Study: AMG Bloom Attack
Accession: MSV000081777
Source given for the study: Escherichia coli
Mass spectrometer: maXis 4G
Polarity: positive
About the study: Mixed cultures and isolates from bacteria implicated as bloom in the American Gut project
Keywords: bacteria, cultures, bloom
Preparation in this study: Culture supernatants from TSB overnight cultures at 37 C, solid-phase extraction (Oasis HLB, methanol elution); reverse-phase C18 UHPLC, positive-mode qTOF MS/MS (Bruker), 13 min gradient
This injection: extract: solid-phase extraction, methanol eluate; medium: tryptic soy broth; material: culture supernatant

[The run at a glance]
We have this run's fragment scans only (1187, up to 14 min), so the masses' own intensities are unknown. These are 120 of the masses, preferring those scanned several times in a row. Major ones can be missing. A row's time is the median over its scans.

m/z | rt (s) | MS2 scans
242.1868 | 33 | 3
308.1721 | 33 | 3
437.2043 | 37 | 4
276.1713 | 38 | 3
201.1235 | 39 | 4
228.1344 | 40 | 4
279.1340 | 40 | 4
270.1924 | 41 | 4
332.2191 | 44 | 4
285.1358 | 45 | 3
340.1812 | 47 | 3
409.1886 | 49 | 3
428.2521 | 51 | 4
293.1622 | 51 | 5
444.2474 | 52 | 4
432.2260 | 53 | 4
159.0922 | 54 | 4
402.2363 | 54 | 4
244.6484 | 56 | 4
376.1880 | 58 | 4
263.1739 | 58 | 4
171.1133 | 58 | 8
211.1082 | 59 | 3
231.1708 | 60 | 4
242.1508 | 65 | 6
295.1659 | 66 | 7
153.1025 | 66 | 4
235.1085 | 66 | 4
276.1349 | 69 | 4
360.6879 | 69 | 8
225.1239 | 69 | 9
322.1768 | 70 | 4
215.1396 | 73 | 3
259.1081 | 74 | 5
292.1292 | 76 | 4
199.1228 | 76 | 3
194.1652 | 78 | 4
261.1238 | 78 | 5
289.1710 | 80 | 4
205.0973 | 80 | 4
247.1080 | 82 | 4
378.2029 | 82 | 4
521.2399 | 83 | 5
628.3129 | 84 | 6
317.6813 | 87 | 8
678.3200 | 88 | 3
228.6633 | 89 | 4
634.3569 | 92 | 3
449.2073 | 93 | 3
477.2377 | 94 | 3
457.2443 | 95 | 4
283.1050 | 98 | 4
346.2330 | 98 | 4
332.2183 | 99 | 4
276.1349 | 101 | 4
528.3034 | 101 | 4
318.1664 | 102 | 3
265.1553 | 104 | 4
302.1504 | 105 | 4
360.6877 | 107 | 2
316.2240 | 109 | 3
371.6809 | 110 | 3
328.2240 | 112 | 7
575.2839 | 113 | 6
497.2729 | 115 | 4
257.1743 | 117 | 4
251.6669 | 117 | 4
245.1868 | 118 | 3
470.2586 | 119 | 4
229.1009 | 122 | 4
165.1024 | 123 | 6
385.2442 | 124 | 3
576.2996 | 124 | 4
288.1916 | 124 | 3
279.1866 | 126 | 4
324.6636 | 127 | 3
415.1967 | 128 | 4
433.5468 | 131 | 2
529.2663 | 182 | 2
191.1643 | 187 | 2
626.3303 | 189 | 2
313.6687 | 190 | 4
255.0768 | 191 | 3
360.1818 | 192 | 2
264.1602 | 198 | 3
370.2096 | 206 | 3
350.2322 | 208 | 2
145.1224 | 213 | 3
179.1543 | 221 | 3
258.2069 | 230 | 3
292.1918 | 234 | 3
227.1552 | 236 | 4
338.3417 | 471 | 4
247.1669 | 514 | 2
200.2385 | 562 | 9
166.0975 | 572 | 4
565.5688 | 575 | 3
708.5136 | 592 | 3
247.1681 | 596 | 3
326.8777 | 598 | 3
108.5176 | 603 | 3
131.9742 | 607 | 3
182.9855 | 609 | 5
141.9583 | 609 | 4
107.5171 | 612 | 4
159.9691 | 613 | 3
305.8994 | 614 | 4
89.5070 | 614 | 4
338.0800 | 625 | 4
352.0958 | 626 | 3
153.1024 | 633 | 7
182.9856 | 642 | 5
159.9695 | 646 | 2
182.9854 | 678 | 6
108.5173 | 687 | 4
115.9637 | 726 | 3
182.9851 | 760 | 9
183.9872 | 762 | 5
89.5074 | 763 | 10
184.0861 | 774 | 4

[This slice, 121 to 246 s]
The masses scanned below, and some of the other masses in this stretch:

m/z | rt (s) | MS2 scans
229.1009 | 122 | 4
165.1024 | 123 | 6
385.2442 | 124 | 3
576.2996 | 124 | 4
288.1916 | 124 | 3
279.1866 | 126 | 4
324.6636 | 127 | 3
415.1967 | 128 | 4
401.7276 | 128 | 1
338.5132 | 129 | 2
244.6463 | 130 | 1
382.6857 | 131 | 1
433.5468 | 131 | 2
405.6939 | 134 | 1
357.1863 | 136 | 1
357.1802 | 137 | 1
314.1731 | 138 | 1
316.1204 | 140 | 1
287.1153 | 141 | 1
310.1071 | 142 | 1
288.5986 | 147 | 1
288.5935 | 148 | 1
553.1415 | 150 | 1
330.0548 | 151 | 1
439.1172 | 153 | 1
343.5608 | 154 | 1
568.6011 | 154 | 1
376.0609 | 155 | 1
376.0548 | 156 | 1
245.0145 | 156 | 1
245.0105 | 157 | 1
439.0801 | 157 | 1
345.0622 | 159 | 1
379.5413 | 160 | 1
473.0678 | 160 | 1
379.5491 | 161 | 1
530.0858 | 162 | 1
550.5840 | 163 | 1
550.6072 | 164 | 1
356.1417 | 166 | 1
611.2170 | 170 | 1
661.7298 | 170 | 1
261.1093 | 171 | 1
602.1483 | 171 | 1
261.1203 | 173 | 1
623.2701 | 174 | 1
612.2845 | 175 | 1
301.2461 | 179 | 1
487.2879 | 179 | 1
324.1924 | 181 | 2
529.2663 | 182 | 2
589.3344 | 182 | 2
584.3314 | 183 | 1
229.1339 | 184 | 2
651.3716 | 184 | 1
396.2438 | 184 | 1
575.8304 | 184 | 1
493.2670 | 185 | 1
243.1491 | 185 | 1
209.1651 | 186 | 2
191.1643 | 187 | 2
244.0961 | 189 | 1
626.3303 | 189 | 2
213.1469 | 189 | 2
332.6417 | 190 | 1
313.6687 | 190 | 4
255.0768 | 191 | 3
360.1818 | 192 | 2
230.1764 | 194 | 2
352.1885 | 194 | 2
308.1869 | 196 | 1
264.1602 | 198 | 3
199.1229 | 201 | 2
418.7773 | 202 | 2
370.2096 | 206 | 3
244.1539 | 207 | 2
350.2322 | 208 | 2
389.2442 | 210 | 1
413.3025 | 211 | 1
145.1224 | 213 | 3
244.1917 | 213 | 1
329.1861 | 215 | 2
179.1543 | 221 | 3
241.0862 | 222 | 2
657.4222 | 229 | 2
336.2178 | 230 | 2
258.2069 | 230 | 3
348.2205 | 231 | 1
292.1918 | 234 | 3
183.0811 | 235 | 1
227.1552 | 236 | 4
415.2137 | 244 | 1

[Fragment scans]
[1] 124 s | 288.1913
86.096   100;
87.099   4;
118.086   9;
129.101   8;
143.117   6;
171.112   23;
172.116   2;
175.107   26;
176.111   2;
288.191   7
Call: Tentatively Ile-Gly-Val, CCC(C)C(N)C(=O)NCC(=O)NC(C(=O)O)C(C)C or a related isomer (C13H25N3O4, [M+H]+). Estimated probability 0.56. Likely class: Polypeptides.
Peak formulas, by exact mass: 86.096 C5H12N+; 118.086 C5H12NO2+; 129.101 C6H13N2O+; 143.117 C7H15N2O+; 171.112 C8H15N2O2+; 175.107 C7H15N2O3+; 288.191 C13H26N3O4+ (precursor)

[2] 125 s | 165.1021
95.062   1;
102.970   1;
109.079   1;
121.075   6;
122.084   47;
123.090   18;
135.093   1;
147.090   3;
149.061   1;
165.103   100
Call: C9H13N2O+; most likely C9H12N2O as [M+H]+. No structure assigned. Estimated probability 0.91. Likely class: Diazines. A better scan would help confirm this.
Peak formulas, by exact mass: 121.075 C7H9N2+ loss of C2H4O; 147.090 C9H11N2+ loss of H2O; 165.103 C9H13N2O+ (precursor)

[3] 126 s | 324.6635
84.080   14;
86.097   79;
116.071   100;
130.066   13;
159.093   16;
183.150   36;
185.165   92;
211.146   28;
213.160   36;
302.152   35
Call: By mass alone: 116.071 C5H10NO2+, 86.097 C5H12N+, 84.080 C5H10N+.

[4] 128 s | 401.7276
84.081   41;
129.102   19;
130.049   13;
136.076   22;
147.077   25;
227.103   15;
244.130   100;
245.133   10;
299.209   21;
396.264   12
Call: By mass alone: 84.081 C5H10N+.

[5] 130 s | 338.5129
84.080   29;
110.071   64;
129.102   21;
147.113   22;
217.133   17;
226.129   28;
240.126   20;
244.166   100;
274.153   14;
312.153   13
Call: By mass alone: 84.080 C5H10N+.

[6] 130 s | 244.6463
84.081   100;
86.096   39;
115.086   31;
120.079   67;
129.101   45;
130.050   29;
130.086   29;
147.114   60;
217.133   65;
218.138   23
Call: No confident match or formula.

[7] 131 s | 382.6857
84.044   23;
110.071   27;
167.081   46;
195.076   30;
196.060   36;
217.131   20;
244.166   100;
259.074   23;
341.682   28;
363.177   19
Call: Unassigned.

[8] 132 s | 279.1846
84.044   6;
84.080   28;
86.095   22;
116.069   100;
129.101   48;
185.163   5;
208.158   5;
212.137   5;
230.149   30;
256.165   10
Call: By mass alone: 116.069 C5H10NO2+, 86.095 C5H12N+, 84.080 C5H10N+.

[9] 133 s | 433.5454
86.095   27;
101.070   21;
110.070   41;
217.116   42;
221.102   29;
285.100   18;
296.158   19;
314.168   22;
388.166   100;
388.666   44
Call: By mass alone: 101.070 C4H9N2O+, 86.095 C5H12N+.

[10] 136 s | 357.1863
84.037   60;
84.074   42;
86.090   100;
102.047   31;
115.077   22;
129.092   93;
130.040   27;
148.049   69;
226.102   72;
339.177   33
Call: Losses from the precursor: H2O to 339.177. By mass alone: 129.092 C7H13O2+.

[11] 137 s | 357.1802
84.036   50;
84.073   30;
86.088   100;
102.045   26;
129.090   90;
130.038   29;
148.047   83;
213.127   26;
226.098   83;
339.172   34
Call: Losses from the precursor: H2O to 339.172.

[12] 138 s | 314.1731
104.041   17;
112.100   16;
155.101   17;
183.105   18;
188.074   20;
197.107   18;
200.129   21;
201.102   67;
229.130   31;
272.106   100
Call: Ion formula probably C17H25NNaO3+. This spectrum alone may not be enough to confirm it. Some main peaks are unassigned, so the spectrum may be mixed.

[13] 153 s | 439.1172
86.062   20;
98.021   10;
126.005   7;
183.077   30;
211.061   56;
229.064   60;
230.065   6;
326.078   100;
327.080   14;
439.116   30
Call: Candidate ion formulas, none certain: C19H23N2O8S+ 0.14. By mass alone: 86.062 C4H8NO+.

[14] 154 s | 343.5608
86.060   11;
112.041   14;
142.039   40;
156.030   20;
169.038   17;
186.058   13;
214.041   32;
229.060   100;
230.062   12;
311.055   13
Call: By mass alone: 112.041 C5H6NO2+, 86.060 C4H8NO+.

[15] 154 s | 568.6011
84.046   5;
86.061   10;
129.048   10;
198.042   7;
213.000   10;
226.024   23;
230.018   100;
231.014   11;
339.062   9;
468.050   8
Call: By mass alone: 86.061 C4H8NO+, 84.046 C4H6NO+.

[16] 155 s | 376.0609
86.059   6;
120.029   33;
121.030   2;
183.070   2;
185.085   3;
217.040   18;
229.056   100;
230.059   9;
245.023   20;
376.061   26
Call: Candidate ion formulas, none certain: C16H14N3O6S+ 0.38. By mass alone: 86.059 C4H8NO+.

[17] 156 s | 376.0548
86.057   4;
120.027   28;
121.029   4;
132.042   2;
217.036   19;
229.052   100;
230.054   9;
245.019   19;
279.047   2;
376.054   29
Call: No annotation.

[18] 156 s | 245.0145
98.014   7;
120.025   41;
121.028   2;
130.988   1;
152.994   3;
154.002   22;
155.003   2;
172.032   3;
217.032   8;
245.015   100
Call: Candidate ion formulas, none certain: C8H10N2O3PS+ 0.09.

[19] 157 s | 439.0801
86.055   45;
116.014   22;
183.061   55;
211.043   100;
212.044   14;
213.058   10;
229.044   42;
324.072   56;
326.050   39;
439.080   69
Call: Candidate ion formulas, none certain: C18H19N2O9S+ 0.13.

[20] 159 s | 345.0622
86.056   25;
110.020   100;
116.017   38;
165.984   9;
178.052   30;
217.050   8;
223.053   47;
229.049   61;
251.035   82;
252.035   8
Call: Unassigned.

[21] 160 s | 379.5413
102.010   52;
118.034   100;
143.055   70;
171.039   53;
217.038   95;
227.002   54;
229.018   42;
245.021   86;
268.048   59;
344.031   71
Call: By mass alone: 171.039 C6H7N2O4+.

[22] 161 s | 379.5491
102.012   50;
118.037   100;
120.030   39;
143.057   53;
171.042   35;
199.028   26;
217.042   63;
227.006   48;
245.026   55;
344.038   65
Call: No confident match or formula.

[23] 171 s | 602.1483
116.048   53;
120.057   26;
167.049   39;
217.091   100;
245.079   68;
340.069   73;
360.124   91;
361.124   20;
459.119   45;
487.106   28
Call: Candidate ion formulas, none certain: C32H28NO9S+ 0.12.

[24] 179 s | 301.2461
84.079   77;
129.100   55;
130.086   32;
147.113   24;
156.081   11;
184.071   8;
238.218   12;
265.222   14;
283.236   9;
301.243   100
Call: Losses from the precursor: H2O to 283.236. By mass alone: 84.079 C5H10N+.

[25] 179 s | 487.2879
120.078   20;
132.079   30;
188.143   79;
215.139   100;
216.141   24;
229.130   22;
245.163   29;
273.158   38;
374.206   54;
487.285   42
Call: C26H39N4O5+; most likely C26H38N4O5 as [M+H]+. No structure assigned. Estimated probability 0.73.
Peak formulas, by exact mass: 120.078 C3H10N3O2+; 188.143 C13H18N+; 215.139 C10H19N2O3+; 229.130 C9H17N4O3+; 374.206 C20H28N3O4+

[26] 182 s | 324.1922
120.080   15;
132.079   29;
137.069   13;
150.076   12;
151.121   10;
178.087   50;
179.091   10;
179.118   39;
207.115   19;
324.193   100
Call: C16H26N3O4+; most likely C16H25N3O4 as [M+H]+. No structure assigned. Estimated probability 0.83. Likely class: Carboxylic acids and derivatives. A better scan would help confirm this.
Peak formulas, by exact mass: 120.080 C8H10N+; 132.079 C9H10N+; 150.076 C5H12NO4+; 178.087 C10H12NO2+; 179.118 C10H15N2O+; 324.193 C16H26N3O4+ (precursor)

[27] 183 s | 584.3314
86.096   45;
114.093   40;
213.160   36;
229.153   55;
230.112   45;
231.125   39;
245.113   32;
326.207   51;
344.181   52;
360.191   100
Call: By mass alone: 86.096 C5H12N+.

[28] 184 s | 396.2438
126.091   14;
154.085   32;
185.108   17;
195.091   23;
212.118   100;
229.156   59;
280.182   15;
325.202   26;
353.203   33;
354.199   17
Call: Losses from the precursor: C3H6 to 354.199.

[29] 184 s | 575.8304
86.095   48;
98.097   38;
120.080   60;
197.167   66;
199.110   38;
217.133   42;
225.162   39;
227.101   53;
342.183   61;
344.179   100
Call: By mass alone: 98.097 C6H12N+, 86.095 C5H12N+.

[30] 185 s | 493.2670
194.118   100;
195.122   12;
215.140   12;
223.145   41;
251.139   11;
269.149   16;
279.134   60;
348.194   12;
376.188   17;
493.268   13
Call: C24H37N4O7+; most likely C24H36N4O7 as [M+H]+. No structure assigned. Estimated probability 0.86.
Peak formulas, by exact mass: 194.118 C11H16NO2+; 215.140 C10H19N2O3+; 223.145 C12H19N2O2+; 251.139 C13H19N2O3+; 269.149 C13H21N2O4+; 279.134 C14H19N2O4+; 376.188 C19H26N3O5+; 493.268 C24H37N4O7+ (precursor)

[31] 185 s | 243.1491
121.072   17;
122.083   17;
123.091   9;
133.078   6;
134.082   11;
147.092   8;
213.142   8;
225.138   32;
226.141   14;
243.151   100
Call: Ion formula probably C15H19N2O+. Estimated probability 0.75.
Peak formulas, by exact mass: 123.091 C7H11N2+; 147.092 C9H11N2+ loss of C6H8O; 225.138 C15H17N2+ loss of H2O; 243.151 C15H19N2O+ (precursor)
Chance of each structure for C15H18N2O [M+H]+: CC(C)(C#N)c1cc(CO)cc(C(C)(C)C#N)c1, p=10%; not listed, p=90%

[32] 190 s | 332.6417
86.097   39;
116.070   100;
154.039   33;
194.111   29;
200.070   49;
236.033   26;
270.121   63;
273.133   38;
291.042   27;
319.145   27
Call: By mass alone: 116.070 C5H10NO2+, 86.097 C5H12N+.

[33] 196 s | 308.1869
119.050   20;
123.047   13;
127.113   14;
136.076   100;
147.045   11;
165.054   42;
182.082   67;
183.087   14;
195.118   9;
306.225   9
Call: Formula C17H25NO4, ion [M+H]+. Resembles Tyr-C8:0 (c1(O)ccc(CC(NC(=O)CCCCCCC)C(=O)O)cc1) but not peak for peak; possibly an isomer. Belongs to Organic acids and derivatives > Carboxylic acids and derivatives.
Peak formulas, by exact mass: 119.050 C8H7O+; 127.113 C8H15O+; 136.076 C8H10NO+; 147.045 C9H7O2+; 165.054 C9H9O3+; 182.082 C9H12NO3+

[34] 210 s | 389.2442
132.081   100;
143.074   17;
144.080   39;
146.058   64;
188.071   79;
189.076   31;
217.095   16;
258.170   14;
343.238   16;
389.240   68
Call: C22H33N2O4+; most likely C22H32N2O4 as [M+H]+. No structure assigned. Estimated probability 0.75. Likely class: Carboxylic acids and derivatives.
Peak formulas, by exact mass: 132.081 C9H10N+; 144.080 C10H10N+; 188.071 C11H10NO2+; 217.095 C12H13N2O2+; 258.170 C13H24NO4+; 343.238 C21H31N2O2+ loss of CH2O2; 389.240 C22H33N2O4+ (precursor)
Chance of each structure for C22H32N2O4 [M+H]+: O=C(CCCCCCCCCCO)NC(Cc1c[nH]c2ccccc12)C(=O)O, p=38%; CC(O)CCCCCCCCC(=O)NC(Cc1c[nH]c2ccccc12)C(=O)O (in silico), p=5%; not listed, p=57%

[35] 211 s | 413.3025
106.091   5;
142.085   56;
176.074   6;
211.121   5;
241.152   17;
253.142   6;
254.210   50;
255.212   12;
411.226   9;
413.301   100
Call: Candidate ion formulas, none certain: C22H41N2O5+ 0.18.

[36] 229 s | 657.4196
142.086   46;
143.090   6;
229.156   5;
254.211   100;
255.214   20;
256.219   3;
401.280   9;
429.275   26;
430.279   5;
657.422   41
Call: Ion formula probably C36H57N4O7+. Estimated probability 0.57.
Peak formulas, by exact mass: 142.086 C7H12NO2+; 229.156 C11H21N2O3+; 254.211 C15H28NO2+; 657.422 C36H57N4O7+ (precursor)

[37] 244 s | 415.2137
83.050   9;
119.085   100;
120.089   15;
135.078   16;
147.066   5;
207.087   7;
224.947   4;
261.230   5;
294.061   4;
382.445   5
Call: Ion formula probably C24H31O6+. Estimated probability 0.66.
Peak formulas, by exact mass: 83.050 C5H7O+; 119.085 C9H11+; 147.066 C6H11O4+; 207.087 C8H15O6+

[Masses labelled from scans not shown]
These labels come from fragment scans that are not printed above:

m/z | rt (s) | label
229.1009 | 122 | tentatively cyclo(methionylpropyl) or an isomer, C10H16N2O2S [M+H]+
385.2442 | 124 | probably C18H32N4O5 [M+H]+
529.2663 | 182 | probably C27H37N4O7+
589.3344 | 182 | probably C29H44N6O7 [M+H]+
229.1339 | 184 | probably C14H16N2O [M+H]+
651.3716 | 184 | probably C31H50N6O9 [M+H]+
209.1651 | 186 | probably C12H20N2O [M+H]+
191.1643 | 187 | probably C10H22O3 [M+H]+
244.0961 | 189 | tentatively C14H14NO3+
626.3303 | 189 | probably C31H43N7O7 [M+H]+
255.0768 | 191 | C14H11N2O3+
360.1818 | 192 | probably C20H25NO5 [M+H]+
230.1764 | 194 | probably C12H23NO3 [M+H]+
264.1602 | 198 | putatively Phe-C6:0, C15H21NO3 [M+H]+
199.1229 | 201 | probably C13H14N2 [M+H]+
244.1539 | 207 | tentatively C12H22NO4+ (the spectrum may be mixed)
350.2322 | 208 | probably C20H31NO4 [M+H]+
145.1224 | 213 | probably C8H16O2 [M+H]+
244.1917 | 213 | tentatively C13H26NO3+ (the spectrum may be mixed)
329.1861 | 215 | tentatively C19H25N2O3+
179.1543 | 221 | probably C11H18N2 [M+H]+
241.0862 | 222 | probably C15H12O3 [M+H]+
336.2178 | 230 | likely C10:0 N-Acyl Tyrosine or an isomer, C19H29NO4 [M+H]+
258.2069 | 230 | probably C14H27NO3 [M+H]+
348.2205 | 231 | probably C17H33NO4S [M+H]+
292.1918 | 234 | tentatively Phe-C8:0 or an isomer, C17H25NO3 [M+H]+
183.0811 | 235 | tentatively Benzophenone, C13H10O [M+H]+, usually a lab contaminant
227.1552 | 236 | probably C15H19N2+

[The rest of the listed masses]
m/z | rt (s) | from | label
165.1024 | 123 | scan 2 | probably C9H12N2O [M+H]+
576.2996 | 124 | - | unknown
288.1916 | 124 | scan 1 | tentatively Ile-Gly-Val or an isomer, C13H25N3O4 [M+H]+
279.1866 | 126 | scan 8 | unknown
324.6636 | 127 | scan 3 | unknown
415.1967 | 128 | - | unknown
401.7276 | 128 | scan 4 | unknown
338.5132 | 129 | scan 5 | unknown
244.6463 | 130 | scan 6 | unknown
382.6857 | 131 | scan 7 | unknown
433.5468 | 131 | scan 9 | unknown
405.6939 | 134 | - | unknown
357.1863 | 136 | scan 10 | unknown
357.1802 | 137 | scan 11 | unknown
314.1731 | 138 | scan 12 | tentatively C17H25NNaO3+ (the spectrum may be mixed)
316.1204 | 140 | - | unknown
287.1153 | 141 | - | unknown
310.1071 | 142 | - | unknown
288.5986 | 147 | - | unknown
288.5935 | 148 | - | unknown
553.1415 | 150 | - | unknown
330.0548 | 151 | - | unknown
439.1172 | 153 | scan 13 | unknown
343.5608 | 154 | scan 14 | unknown
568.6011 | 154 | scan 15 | unknown
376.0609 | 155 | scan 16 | unknown
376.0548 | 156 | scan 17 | unknown
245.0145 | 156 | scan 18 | unknown
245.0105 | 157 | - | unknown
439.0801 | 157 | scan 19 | unknown
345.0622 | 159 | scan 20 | unknown
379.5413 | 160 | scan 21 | unknown
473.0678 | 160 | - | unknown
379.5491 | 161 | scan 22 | unknown
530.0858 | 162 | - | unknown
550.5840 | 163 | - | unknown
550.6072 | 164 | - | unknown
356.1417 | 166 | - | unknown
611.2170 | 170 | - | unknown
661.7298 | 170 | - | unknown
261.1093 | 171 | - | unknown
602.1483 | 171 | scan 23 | unknown
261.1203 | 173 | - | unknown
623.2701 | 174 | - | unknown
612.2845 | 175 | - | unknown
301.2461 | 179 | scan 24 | unknown
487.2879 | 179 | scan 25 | probably C26H38N4O5 [M+H]+
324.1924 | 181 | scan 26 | probably C16H25N3O4 [M+H]+
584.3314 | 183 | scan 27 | unknown
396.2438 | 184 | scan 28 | unknown
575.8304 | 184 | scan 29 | unknown
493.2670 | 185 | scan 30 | probably C24H36N4O7 [M+H]+
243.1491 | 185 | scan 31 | tentatively C15H19N2O+
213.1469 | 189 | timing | probably [M+Na]+ of the molecule that gives 191.1643 (C10H22O3)
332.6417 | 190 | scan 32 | unknown
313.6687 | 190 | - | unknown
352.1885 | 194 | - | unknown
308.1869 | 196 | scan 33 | tentatively Tyr-C8:0 or an isomer, C17H25NO4 [M+H]+
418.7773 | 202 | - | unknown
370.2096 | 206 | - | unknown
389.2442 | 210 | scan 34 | probably C22H32N2O4 [M+H]+
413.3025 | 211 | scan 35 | unknown
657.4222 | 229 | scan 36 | tentatively C36H57N4O7+
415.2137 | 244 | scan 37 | tentatively C24H31O6+

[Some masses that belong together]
- At 187 s, 2 masses probably come from one molecule, C10H22O3: 191.1643 [M+H]+ and 213.1469 [M+Na]+.